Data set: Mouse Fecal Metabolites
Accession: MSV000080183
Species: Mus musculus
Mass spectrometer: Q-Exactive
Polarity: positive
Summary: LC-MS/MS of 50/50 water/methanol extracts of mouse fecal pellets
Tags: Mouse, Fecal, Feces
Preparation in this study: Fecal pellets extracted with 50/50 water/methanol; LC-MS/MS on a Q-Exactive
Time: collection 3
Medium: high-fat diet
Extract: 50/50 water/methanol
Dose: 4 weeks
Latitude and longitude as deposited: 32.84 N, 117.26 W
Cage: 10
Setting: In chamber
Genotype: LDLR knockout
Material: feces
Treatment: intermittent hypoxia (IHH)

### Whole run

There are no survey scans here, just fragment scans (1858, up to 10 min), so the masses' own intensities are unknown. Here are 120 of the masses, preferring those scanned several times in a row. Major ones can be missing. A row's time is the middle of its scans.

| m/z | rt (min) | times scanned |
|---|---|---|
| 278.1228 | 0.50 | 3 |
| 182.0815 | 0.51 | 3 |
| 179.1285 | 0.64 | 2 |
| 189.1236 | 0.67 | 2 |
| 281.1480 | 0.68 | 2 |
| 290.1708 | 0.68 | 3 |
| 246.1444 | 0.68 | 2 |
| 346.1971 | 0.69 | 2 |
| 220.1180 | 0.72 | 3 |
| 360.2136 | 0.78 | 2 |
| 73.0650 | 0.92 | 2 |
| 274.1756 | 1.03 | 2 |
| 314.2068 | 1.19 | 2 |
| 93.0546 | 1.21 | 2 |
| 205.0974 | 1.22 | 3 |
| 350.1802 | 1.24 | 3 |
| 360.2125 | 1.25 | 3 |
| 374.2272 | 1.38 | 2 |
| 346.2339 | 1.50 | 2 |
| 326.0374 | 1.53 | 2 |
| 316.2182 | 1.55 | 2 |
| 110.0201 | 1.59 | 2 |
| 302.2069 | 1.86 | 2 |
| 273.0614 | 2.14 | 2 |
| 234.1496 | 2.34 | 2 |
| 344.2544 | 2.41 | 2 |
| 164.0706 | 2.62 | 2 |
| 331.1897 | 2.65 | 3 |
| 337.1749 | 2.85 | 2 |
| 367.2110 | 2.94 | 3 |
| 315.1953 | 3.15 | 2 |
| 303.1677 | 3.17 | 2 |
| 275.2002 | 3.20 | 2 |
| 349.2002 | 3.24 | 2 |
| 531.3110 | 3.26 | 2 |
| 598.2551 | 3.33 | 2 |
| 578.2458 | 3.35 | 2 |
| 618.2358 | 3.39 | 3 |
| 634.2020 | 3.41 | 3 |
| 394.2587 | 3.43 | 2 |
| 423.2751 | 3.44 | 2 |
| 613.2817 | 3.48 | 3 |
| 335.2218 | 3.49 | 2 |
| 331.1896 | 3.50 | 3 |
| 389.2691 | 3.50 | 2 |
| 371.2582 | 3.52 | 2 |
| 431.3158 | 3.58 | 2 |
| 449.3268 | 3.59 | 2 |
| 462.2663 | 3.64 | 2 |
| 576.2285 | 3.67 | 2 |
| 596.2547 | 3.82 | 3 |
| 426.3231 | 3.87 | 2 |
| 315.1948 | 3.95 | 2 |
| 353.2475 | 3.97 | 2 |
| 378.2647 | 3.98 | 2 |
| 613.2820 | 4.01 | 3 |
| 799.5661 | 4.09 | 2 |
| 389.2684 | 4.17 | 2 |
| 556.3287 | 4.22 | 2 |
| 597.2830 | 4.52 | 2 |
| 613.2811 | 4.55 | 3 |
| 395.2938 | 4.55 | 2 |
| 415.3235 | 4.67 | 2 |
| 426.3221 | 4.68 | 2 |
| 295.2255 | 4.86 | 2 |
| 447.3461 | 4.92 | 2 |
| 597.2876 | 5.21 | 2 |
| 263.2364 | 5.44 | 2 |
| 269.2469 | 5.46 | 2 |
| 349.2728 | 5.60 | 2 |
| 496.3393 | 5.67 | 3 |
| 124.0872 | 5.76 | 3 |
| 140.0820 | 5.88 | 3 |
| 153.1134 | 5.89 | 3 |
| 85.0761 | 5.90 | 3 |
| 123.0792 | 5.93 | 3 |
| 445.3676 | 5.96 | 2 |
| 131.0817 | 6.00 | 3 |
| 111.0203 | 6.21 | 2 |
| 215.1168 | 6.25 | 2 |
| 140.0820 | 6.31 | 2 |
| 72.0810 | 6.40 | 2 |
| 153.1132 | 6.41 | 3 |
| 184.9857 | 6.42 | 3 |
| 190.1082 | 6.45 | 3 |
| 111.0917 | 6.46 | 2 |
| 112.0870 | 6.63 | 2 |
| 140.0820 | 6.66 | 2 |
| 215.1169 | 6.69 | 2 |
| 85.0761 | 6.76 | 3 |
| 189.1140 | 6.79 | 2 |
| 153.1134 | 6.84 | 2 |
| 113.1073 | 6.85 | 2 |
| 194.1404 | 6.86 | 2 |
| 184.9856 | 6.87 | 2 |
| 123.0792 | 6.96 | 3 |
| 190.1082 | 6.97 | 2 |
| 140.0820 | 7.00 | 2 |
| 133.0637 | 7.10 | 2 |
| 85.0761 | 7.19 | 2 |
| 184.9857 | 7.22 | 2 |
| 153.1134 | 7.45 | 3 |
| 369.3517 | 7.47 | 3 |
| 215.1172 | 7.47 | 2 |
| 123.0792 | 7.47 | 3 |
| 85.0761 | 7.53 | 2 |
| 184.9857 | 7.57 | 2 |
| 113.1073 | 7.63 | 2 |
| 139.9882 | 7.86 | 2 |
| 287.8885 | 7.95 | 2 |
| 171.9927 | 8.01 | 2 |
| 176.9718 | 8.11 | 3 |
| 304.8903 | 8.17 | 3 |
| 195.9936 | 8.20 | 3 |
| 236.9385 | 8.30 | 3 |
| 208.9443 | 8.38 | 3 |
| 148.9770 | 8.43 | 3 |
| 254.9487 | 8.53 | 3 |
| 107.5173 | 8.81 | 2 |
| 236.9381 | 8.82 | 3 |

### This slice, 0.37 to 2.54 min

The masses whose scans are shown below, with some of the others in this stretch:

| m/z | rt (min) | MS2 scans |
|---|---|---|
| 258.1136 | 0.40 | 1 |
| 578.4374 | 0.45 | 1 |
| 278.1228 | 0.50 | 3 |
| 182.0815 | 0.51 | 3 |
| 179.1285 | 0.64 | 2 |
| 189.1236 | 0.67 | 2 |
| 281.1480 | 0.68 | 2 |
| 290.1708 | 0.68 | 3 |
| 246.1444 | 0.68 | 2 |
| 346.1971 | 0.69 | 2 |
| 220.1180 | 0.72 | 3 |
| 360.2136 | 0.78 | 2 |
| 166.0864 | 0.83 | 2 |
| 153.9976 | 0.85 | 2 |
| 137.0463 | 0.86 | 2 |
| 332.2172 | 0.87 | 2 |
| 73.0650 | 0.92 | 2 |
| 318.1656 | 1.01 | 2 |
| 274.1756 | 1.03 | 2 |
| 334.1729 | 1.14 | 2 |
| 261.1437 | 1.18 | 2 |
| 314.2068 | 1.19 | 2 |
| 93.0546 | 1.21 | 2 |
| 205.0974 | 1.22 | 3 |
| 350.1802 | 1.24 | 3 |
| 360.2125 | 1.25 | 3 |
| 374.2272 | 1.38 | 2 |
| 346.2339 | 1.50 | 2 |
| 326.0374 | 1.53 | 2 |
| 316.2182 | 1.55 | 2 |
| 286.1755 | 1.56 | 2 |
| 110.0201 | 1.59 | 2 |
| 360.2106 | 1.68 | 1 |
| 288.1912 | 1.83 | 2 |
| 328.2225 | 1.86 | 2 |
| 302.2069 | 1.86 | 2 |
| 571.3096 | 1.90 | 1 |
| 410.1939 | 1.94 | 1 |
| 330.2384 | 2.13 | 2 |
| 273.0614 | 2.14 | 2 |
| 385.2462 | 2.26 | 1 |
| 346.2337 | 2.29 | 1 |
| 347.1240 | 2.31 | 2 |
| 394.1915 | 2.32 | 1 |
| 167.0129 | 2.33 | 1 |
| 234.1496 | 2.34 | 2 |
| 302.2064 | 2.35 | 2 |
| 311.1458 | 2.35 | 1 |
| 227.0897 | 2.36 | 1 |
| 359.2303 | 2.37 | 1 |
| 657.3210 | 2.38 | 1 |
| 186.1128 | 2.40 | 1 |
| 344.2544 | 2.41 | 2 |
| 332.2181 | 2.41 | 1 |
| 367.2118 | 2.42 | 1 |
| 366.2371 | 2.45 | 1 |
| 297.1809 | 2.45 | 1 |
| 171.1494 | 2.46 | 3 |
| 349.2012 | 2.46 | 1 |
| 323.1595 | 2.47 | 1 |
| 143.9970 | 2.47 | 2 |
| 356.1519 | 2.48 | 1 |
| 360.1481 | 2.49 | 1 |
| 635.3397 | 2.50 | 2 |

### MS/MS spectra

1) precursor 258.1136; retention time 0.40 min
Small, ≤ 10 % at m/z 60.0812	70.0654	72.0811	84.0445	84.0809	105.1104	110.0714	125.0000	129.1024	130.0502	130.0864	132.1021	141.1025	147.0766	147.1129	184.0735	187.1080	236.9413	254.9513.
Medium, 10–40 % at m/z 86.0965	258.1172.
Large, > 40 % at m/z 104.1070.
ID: By mass alone: 104.1070 C5H14NO+, 86.0965 C5H12N+, 84.0809 C5H10N+. Often a marker: 104.1070 (choline); isomers are possible.

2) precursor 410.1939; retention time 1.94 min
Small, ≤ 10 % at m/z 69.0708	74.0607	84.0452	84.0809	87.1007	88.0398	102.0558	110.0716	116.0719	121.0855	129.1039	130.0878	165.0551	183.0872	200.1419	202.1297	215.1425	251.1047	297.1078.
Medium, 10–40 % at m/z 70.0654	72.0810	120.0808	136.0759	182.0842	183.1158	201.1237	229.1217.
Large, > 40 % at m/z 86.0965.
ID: [M+H]+ of C19H27N3O7; a weak lead is Ile-Asp-Tyr, CCC(C)C(N)C(=O)NC(CC(=O)O)C(=O)NC(Cc1ccc(O)cc1)C(=O)O or something close to it. Class: Polypeptides.
Possible structures for C19H27N3O7 [M+H]+ (probability): 37% Ile-Asp-Tyr, CCC(C)C(N)C(=O)NC(CC(=O)O)C(=O)NC(Cc1ccc(O)cc1)C(=O)O; 8% Leu-Asp-Tyr, CC(C)CC(N)C(=O)NC(CC(=O)O)C(=O)NC(Cc1ccc(O)cc1)C(=O)O; 55% something else
Peak assignments: 69.0708: C5H9+; 70.0654: C4H8N+; 72.0810: C4H10N+; 84.0452: C4H6NO+; 84.0809: C5H10N+; 86.0965: C5H12N+; 120.0808: C8H10N+; 136.0759: C8H10NO+; 165.0551: C9H9O3+; 182.0842: C12H10N2+•; 183.1158: C14H15+; 201.1237: C9H17N2O3+; 215.1425: C15H19O+; 229.1217: C15H17O2+; 297.1078: C13H17N2O6+

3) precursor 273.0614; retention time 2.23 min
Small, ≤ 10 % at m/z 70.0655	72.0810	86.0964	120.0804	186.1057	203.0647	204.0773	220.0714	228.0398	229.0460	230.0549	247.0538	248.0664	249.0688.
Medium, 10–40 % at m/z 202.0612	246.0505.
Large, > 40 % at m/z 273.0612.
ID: C12H9N4O4+; most likely C12H8N4O4 as [M+H]+. No structure assigned. Class: Pteridines and derivatives.
Possible structures for C12H8N4O4 [M+H]+ (probability): 11% 5-methyl-[1,3]benzodioxolo[5,6-g]pteridine-7,9-dione, Cn1c2nc(=O)[nH]c(=O)c-2nc2cc3c(cc21)OCO3; 8% 7-methyl-2,4-dioxo-1H-benzo[g]pteridine-8-carboxylic acid, Cc1cc2nc3c(=O)[nH]c(=O)[nH]c3nc2cc1C(=O)O; 7% 8-methyl-2,4-dioxo-1H-benzo[g]pteridine-7-carboxylic acid, Cc1cc2nc3[nH]c(=O)[nH]c(=O)c3nc2cc1C(=O)O; 74% something else
Peak assignments: 202.0612: C10H8N3O2+ (C2HNO2 lost); 228.0398: C11H6N3O3+ (CH3NO lost); 230.0549: C11H8N3O3+ (HNCO lost); 246.0505: C11H8N3O4+ (HCN lost); 273.0612: C12H9N4O4+ (precursor)

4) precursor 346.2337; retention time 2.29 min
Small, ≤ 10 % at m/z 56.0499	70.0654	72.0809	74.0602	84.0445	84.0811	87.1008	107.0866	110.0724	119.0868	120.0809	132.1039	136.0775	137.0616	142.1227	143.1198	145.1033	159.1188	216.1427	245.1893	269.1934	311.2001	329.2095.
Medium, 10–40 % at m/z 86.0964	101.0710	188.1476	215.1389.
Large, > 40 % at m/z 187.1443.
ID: C16H32N3O5+; most likely C16H31N3O5 as [M+H]+. No structure assigned. Class: Polypeptides.
Possible structures for C16H31N3O5 [M+H]+ (probability): 13% Thr-Ile-Ile, CCC(C)C(NC(=O)C(NC(=O)C(N)C(C)O)C(C)CC)C(=O)O; 7% Thr-Ile-Leu, CCC(C)C(NC(=O)C(N)C(C)O)C(=O)NC(CC(C)C)C(=O)O; 5% Thr-Leu-Ile, CCC(C)C(NC(=O)C(CC(C)C)NC(=O)C(N)C(C)O)C(=O)O; 75% something else
Peak assignments: 70.0654: C4H8N+; 74.0602: C3H8NO+; 86.0964: C5H12N+; 101.0710: C4H9N2O+; 142.1227: C8H16NO+; 187.1443: C9H19N2O2+; 215.1389: C10H19N2O3+

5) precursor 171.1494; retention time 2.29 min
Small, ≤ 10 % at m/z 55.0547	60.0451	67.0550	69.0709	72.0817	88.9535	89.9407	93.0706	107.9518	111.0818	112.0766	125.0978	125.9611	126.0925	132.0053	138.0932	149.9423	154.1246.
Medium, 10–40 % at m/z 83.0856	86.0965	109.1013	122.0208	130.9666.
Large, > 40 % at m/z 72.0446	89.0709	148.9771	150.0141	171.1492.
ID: Tentatively 3-Cyclohexyl-1,1-dimethylurea, CN(C)C(=O)NC1CCCCC1 (C9H18N2O, [M+H]+).
Possible structures for C9H18N2O [M+H]+ (probability): 61% 3-Cyclohexyl-1,1-dimethylurea, CN(C)C(=O)NC1CCCCC1; 39% something else
Peak assignments: 55.0547: C4H7+; 67.0550: C5H7+; 69.0709: C5H9+; 72.0446: C3H6NO+ (C6H13N lost); 72.0817: C4H10N+ (C5H9NO lost); 83.0856: C6H11+ (C3H8N2O lost); 86.0965: C5H12N+ (C4H7NO lost); 89.0709: C3H9N2O+ (C6H10 lost); 109.1013: C8H13+ (CH6N2O lost); 112.0766: C6H10NO+ (C3H9N lost); 171.1492: C9H19N2O+ (precursor)

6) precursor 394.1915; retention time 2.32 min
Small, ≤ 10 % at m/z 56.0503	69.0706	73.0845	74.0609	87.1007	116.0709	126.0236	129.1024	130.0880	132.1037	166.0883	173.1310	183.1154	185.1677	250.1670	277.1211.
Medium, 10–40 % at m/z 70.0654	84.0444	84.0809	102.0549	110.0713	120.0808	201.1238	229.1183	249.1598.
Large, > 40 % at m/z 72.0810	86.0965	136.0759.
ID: By mass alone: 120.0808 C8H10N+, 116.0709 C5H10NO2+, 102.0549 C4H8NO2+, 86.0965 C5H12N+, 84.0809 C5H10N+, 84.0444 C4H6NO+, 74.0609 C3H8NO+, 72.0810 C4H10N+, 70.0654 C4H8N+. Often a marker: 120.0808 (phenylalanine immonium), 86.0965 (leucine or isoleucine immonium), 70.0654 (proline immonium); isomers are possible.

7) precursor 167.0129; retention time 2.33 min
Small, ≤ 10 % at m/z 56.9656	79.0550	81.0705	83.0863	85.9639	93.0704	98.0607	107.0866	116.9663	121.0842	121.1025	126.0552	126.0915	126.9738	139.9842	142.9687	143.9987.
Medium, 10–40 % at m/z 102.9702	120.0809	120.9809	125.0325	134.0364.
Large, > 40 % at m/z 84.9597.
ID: Probably not a sample metabolite as such: calcium adduct ion, CaC5H7N2O2+. A better scan would help confirm this.

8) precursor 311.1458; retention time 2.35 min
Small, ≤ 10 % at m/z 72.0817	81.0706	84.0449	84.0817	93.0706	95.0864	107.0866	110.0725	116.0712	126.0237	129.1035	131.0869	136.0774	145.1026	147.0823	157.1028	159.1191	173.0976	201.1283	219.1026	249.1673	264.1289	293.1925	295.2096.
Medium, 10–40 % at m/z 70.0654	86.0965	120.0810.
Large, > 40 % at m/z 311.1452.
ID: Tentatively histidine, NC(Cc1c[nH]cn1)C(=O)O (C6H9N3O2, [2M+H]+). This ion alone may not settle the call.
Peak assignments: 70.0654: C4H8N+; 72.0817: C4H10N+; 81.0706: C6H9+; 84.0449: C4H6NO+; 84.0817: C5H10N+; 86.0965: C5H12N+; 93.0706: C7H9+; 95.0864: C7H11+; 107.0866: C8H11+; 116.0712: C5H10NO2+; 120.0810: C8H10N+; 129.1035: C6H13N2O+; 311.1452: C12H19N6O4+ (precursor)

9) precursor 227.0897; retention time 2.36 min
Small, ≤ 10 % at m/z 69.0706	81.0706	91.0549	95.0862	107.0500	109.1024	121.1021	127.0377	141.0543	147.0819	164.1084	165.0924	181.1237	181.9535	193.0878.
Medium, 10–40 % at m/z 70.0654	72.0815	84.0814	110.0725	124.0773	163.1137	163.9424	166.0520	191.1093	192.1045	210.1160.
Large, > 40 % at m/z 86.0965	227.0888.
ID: By mass alone: 95.0862 C7H11+, 91.0549 C7H7+, 84.0814 C5H10N+, 81.0706 C6H9+, 72.0815 C4H10N+, 70.0654 C4H8N+, 69.0706 C5H9+. Often a marker: 84.0814 (lysine or pipecolate immonium), 70.0654 (proline immonium); isomers are possible.

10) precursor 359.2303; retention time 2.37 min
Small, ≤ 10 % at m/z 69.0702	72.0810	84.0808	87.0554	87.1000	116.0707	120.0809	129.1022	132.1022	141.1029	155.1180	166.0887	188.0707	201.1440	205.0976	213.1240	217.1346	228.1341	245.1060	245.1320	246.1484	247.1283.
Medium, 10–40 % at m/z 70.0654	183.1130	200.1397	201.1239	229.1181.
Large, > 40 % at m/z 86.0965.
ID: [M+H]+ of C16H30N4O5; a weak lead is Asn-Leu-Ile, CCC(C)C(NC(=O)C(CC(C)C)NC(=O)C(N)CC(N)=O)C(=O)O or something close to it. Class: Polypeptides.
Peak assignments: 70.0654: C4H8N+; 72.0810: C4H10N+; 86.0965: C5H12N+; 116.0707: C5H10NO2+; 120.0809: C8H10N+; 129.1022: C6H13N2O+; 132.1022: C6H14NO2+; 155.1180: C8H15N2O+; 183.1130: C9H15N2O2+; 188.0707: C11H10NO2+; 200.1397: C9H18N3O2+; 201.1239: C9H17N2O3+; 213.1240: C10H17N2O3+; 217.1346: C13H17N2O+; 228.1341: C10H18N3O3+; 229.1181: C10H17N2O4+; 247.1283: C10H19N2O5+

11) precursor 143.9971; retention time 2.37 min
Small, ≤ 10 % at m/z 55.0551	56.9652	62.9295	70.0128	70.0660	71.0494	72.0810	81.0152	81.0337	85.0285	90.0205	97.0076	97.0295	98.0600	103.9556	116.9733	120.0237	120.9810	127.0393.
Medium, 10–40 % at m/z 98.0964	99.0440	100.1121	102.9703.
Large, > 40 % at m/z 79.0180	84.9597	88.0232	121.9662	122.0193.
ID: Reads as inorganic or metal-containing ion. A better scan would help confirm this.

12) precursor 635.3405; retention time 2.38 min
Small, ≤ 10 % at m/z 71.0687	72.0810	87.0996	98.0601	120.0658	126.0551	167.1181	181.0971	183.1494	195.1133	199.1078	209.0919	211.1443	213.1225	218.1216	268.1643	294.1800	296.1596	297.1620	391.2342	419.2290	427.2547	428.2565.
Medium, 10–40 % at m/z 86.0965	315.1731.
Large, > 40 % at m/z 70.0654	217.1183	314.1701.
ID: C30H47N6O9+; most likely C30H46N6O9 as [M+H]+. No structure assigned.
Possible structures for C30H46N6O9 [M+H]+ (probability): 12% CC(C)CC(NC(=O)C1CCCN1C(=O)C1CCC(=O)N1)C(=O)N1CCCC1C(=O)N1CCCC1C(=O)NC(C(=O)O)C(C)O (in silico); 88% something else
Peak assignments: 70.0654: C4H8N+; 86.0965: C5H12N+; 126.0551: C6H8NO2+; 183.1494: C10H19N2O+; 195.1133: C10H15N2O2+; 199.1078: C9H15N2O3+; 211.1443: C11H19N2O2+; 296.1596: C14H22N3O4+; 314.1701: C14H24N3O5+

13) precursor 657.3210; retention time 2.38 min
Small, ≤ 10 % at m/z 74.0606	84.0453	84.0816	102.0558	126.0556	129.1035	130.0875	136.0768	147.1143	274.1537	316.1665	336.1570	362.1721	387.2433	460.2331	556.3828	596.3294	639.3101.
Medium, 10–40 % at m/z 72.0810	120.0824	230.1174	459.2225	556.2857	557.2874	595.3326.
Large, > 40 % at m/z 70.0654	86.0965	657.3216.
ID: C30H46N6NaO9+; most likely C30H46N6O9 as [M+Na]+. No structure assigned. This ion alone may not settle the call.
Peak assignments: 70.0654: C4H8N+; 72.0810: C4H10N+; 74.0606: C3H8NO+; 84.0453: C4H6NO+; 84.0816: C5H10N+; 86.0965: C5H12N+; 102.0558: C4H8NO2+; 126.0556: C6H8NO2+; 129.1035: C6H13N2O+; 130.0875: C6H12NO2+; 136.0768: C8H10NO+; 230.1174: C14H16NO2+; 639.3101: C30H44N6NaO8+ (H2O lost); 657.3216: C30H46N6NaO9+ (precursor)

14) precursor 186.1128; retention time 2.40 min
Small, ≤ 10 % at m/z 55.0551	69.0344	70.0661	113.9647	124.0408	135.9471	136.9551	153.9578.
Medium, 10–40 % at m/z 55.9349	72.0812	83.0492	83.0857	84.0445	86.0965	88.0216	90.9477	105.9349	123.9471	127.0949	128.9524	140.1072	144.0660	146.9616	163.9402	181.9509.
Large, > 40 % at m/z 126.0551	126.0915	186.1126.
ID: C9H16NO3+; most likely C9H15NO3 as [M+H]+. No structure assigned.
Peak assignments: 55.0551: C4H7+; 69.0344: C4H5O+; 70.0661: C4H8N+; 72.0812: C4H10N+; 83.0492: C5H7O+; 83.0857: C6H11+; 84.0445: C4H6NO+; 86.0965: C5H12N+; 126.0551: C6H8NO2+ (C3H8O lost); 126.0915: C7H12NO+ (C2H4O2 lost); 140.1072: C8H14NO+ (CH2O2 lost); 144.0660: C6H10NO3+ (C3H6 lost); 186.1126: C9H16NO3+ (precursor)

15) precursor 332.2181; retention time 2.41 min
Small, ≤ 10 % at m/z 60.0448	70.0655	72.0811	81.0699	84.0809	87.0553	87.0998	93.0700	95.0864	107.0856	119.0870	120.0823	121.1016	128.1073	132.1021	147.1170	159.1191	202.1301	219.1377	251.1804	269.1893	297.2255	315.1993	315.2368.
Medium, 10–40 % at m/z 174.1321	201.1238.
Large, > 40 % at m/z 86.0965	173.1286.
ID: [M+H]+ of C15H29N3O5; a weak lead is Ser-Ile-Leu, CCC(C)C(NC(=O)C(N)CO)C(=O)NC(CC(C)C)C(=O)O or something close to it. Class: Carboxylic acids and derivatives.
Peak assignments: 60.0448: C2H6NO+; 70.0655: C4H8N+; 86.0965: C5H12N+; 87.0553: C3H7N2O+; 132.1021: C6H14NO2+; 173.1286: C8H17N2O2+; 201.1238: C9H17N2O3+; 219.1377: C14H19O2+

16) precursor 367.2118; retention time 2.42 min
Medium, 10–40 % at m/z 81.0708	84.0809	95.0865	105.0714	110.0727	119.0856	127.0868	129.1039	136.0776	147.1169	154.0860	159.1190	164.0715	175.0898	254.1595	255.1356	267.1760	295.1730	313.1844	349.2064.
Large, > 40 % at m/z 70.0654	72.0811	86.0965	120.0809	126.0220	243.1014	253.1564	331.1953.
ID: By mass alone: 147.1169 C11H15+, 120.0809 C8H10N+, 119.0856 C9H11+, 95.0865 C7H11+, 86.0965 C5H12N+, 84.0809 C5H10N+, 81.0708 C6H9+, 72.0811 C4H10N+, 70.0654 C4H8N+. Often a marker: 120.0809 (phenylalanine immonium), 86.0965 (leucine or isoleucine immonium), 84.0809 (lysine or pipecolate immonium); isomers are possible.

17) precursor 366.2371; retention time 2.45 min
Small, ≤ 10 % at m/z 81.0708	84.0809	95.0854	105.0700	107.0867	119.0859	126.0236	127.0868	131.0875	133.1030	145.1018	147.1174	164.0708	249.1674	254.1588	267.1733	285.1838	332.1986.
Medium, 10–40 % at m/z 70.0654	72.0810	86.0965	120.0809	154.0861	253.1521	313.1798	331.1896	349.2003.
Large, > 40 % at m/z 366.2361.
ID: C17H33N3NaO4+; most likely C17H33N3O4 as [M+Na]+. No structure assigned.
Peak assignments: 70.0654: C4H8N+; 72.0810: C4H10N+; 81.0708: C6H9+; 84.0809: C5H10N+; 86.0965: C5H12N+; 95.0854: C7H11+; 105.0700: C8H9+; 107.0867: C8H11+; 119.0859: C9H11+; 120.0809: C8H10N+; 127.0868: C6H11N2O+; 145.1018: C11H13+; 147.1174: C11H15+; 154.0861: C8H12NO2+; 164.0708: C9H10NO2+; 253.1521: C11H22N2NaO3+; 366.2361: C17H33N3NaO4+ (precursor)

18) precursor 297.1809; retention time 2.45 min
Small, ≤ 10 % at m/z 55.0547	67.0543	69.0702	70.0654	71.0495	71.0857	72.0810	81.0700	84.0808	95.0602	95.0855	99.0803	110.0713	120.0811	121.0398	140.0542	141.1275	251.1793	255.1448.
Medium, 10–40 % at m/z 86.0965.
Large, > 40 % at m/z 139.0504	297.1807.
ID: Ion formula probably C15H25N2O4+. This ion alone may not settle the call.
Peak assignments: 70.0654: C4H8N+; 71.0857: C5H11+; 81.0700: C6H9+; 86.0965: C5H12N+; 121.0398: C6H5N2O+; 139.0504: C6H7N2O2+; 141.1275: C9H17O+; 297.1807: C15H25N2O4+ (precursor)

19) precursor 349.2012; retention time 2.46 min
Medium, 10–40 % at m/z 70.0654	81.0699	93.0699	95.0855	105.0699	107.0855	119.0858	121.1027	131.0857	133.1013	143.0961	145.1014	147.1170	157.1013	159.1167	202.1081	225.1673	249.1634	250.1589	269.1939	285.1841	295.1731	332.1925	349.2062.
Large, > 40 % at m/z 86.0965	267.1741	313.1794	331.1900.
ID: Losses from the precursor: H2O to 331.1900, 2 H2O to 313.1794, CH2O2 + H2O to 285.1841. By mass alone: 159.1167 C12H15+, 157.1013 C12H13+, 147.1170 C11H15+, 145.1014 C11H13+, 133.1013 C10H13+, 131.0857 C10H11+, 119.0858 C9H11+, 107.0855 C8H11+, 105.0699 C8H9+, 95.0855 C7H11+, 93.0699 C7H9+, 86.0965 C5H12N+, 81.0699 C6H9+, 70.0654 C4H8N+. Often a marker: 86.0965 (leucine or isoleucine immonium), 70.0654 (proline immonium); isomers are possible.

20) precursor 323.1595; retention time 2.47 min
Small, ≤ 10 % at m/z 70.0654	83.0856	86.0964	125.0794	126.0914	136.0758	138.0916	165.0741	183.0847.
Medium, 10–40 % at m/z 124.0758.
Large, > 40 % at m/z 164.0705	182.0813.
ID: Ion formula probably C16H23N2O5+.
Peak assignments: 124.0758: C7H10NO+; 136.0758: C8H10NO+; 164.0705: C9H10NO2+; 182.0813: C9H12NO3+

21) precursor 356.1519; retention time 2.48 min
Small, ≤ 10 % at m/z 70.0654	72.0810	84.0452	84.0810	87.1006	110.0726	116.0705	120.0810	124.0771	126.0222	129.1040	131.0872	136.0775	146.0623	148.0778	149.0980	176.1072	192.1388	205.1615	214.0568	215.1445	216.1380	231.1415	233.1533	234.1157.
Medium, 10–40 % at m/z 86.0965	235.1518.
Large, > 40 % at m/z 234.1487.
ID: By mass alone: 120.0810 C8H10N+, 86.0965 C5H12N+, 72.0810 C4H10N+, 70.0654 C4H8N+. Often a marker: 86.0965 (leucine or isoleucine immonium); isomers are possible. Candidate ion formulas, none certain: C17H26NO5S+ 0.32.

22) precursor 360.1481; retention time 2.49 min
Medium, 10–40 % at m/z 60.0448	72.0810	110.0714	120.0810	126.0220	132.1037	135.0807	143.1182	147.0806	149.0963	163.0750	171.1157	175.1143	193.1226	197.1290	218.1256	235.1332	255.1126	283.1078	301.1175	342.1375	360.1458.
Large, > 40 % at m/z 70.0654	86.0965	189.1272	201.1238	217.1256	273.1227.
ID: C16H26NO6S+; most likely C16H25NO6S as [M+H]+. No structure assigned.
Peak assignments: 60.0448: C2H6NO+; 70.0654: C4H8N+; 72.0810: C4H10N+; 86.0965: C5H12N+; 120.0810: C8H10N+; 126.0220: C2H8NO3S+; 135.0807: C9H11O+; 147.0806: C10H11O+; 149.0963: C10H13O+; 163.0750: C10H11O2+; 171.1157: C13H15+; 175.1143: C9H19OS+; 189.1272: C13H17O+; 193.1226: C12H17O2+; 217.1256: C11H21O2S+; 235.1332: C14H19O3+; 273.1227: C12H19NO6+•; 342.1375: C16H24NO5S+ (H2O lost); 360.1458: C16H26NO6S+ (precursor)

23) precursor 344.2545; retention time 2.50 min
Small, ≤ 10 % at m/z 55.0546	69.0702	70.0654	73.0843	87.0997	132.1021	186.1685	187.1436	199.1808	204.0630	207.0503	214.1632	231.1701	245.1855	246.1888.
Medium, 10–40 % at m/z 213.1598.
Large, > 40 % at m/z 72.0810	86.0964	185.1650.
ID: Comes out with scan 17, and together they fit one molecule, C17H33N3O4, as [M+Na]+ there and [M+H]+ here. So this ion is probably C17H34N3O4+.
Possible structures for C17H33N3O4 [M+H]+ (probability): 6% Val-Ile-Ile, CCC(C)C(NC(=O)C(NC(=O)C(N)C(C)C)C(C)CC)C(=O)O; 4% Val-Ile-Leu, CCC(C)C(NC(=O)C(N)C(C)C)C(=O)NC(CC(C)C)C(=O)O; 3% Val-Leu-Ile, CCC(C)C(NC(=O)C(CC(C)C)NC(=O)C(N)C(C)C)C(=O)O; 87% something else
Peak assignments: 72.0810: C4H10N+; 86.0964: C5H12N+; 132.1021: C6H14NO2+; 185.1650: C10H21N2O+; 213.1598: C11H21N2O2+; 231.1701: C11H23N2O3+; 245.1855: C12H25N2O3+ (C5H9NO lost)

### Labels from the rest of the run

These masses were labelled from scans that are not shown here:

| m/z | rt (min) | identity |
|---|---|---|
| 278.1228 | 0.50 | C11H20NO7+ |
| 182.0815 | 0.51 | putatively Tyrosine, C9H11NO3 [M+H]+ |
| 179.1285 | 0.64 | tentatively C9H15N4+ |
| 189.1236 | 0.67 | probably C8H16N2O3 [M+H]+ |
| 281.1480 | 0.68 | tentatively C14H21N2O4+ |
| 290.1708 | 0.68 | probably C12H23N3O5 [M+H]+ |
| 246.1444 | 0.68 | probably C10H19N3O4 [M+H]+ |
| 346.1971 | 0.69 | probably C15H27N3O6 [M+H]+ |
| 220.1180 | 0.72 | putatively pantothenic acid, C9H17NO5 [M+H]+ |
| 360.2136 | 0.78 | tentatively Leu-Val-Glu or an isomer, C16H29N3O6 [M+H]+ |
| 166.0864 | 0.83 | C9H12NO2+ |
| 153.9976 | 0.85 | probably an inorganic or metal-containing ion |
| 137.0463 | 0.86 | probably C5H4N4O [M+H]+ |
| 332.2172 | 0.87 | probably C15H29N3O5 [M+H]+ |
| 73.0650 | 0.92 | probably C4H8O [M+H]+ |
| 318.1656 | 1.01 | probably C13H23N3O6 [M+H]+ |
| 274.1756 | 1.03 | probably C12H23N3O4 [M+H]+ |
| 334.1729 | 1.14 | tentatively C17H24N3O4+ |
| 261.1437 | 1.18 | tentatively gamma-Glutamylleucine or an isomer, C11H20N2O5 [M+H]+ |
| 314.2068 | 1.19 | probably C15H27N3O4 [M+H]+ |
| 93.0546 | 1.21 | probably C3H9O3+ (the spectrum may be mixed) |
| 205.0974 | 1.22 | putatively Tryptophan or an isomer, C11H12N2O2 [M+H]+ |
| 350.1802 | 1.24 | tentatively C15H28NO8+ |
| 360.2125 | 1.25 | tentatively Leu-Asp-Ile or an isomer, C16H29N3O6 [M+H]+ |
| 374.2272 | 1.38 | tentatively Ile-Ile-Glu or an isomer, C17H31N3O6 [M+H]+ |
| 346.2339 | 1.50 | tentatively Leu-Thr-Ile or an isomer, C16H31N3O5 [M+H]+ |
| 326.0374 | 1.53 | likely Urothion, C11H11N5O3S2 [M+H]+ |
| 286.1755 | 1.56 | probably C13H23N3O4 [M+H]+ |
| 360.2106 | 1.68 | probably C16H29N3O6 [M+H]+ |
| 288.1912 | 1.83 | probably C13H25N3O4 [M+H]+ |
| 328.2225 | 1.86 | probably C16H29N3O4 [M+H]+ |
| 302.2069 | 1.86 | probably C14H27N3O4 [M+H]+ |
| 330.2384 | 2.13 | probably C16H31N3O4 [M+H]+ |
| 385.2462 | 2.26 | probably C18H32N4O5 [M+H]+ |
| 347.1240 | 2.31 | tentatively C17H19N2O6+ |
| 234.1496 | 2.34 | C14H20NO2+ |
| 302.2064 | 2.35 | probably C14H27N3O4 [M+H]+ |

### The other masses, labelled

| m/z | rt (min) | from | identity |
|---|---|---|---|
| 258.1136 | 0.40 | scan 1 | unassigned |
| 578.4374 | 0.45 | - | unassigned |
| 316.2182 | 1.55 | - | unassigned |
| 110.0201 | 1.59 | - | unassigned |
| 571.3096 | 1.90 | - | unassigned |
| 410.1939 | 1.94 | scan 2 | tentatively Ile-Asp-Tyr or an isomer, C19H27N3O7 [M+H]+ |
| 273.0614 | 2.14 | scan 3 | probably C12H8N4O4 [M+H]+ |
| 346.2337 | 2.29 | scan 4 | probably C16H31N3O5 [M+H]+ |
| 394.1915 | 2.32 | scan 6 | unassigned |
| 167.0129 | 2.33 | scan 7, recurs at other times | probably a calcium adduct ion (perhaps background, or a peak's tail) |
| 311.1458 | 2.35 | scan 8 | tentatively histidine, C6H9N3O2 [2M+H]+ |
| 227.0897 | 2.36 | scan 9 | unassigned |
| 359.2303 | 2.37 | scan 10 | tentatively Asn-Leu-Ile or an isomer, C16H30N4O5 [M+H]+ |
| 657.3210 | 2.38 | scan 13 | probably C30H46N6O9 [M+Na]+ |
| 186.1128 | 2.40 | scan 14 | probably C9H15NO3 [M+H]+ |
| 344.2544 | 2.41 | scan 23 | probably C17H33N3O4 [M+H]+ |
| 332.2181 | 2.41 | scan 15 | tentatively Ser-Ile-Leu or an isomer, C15H29N3O5 [M+H]+ |
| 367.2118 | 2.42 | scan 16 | unassigned |
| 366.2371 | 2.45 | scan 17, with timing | probably [M+Na]+ of the molecule that gives 344.2544 (C17H33N3O4) |
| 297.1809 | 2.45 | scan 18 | tentatively C15H25N2O4+ |
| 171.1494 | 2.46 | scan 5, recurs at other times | tentatively 3-Cyclohexyl-1,1-dimethylurea, C9H18N2O [M+H]+ (perhaps background, or a peak's tail) |
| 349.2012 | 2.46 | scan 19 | unassigned |
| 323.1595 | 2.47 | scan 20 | tentatively C16H23N2O5+ |
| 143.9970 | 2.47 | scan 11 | probably an inorganic or metal-containing ion |
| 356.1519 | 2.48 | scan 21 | unassigned |
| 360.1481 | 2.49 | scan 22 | probably C16H25NO6S [M+H]+ |
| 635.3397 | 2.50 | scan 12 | probably C30H46N6O9 [M+H]+ |

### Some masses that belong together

- At 2.41 min, 2 masses probably come from one molecule, C17H33N3O4: 344.2544 [M+H]+ and 366.2371 [M+Na]+.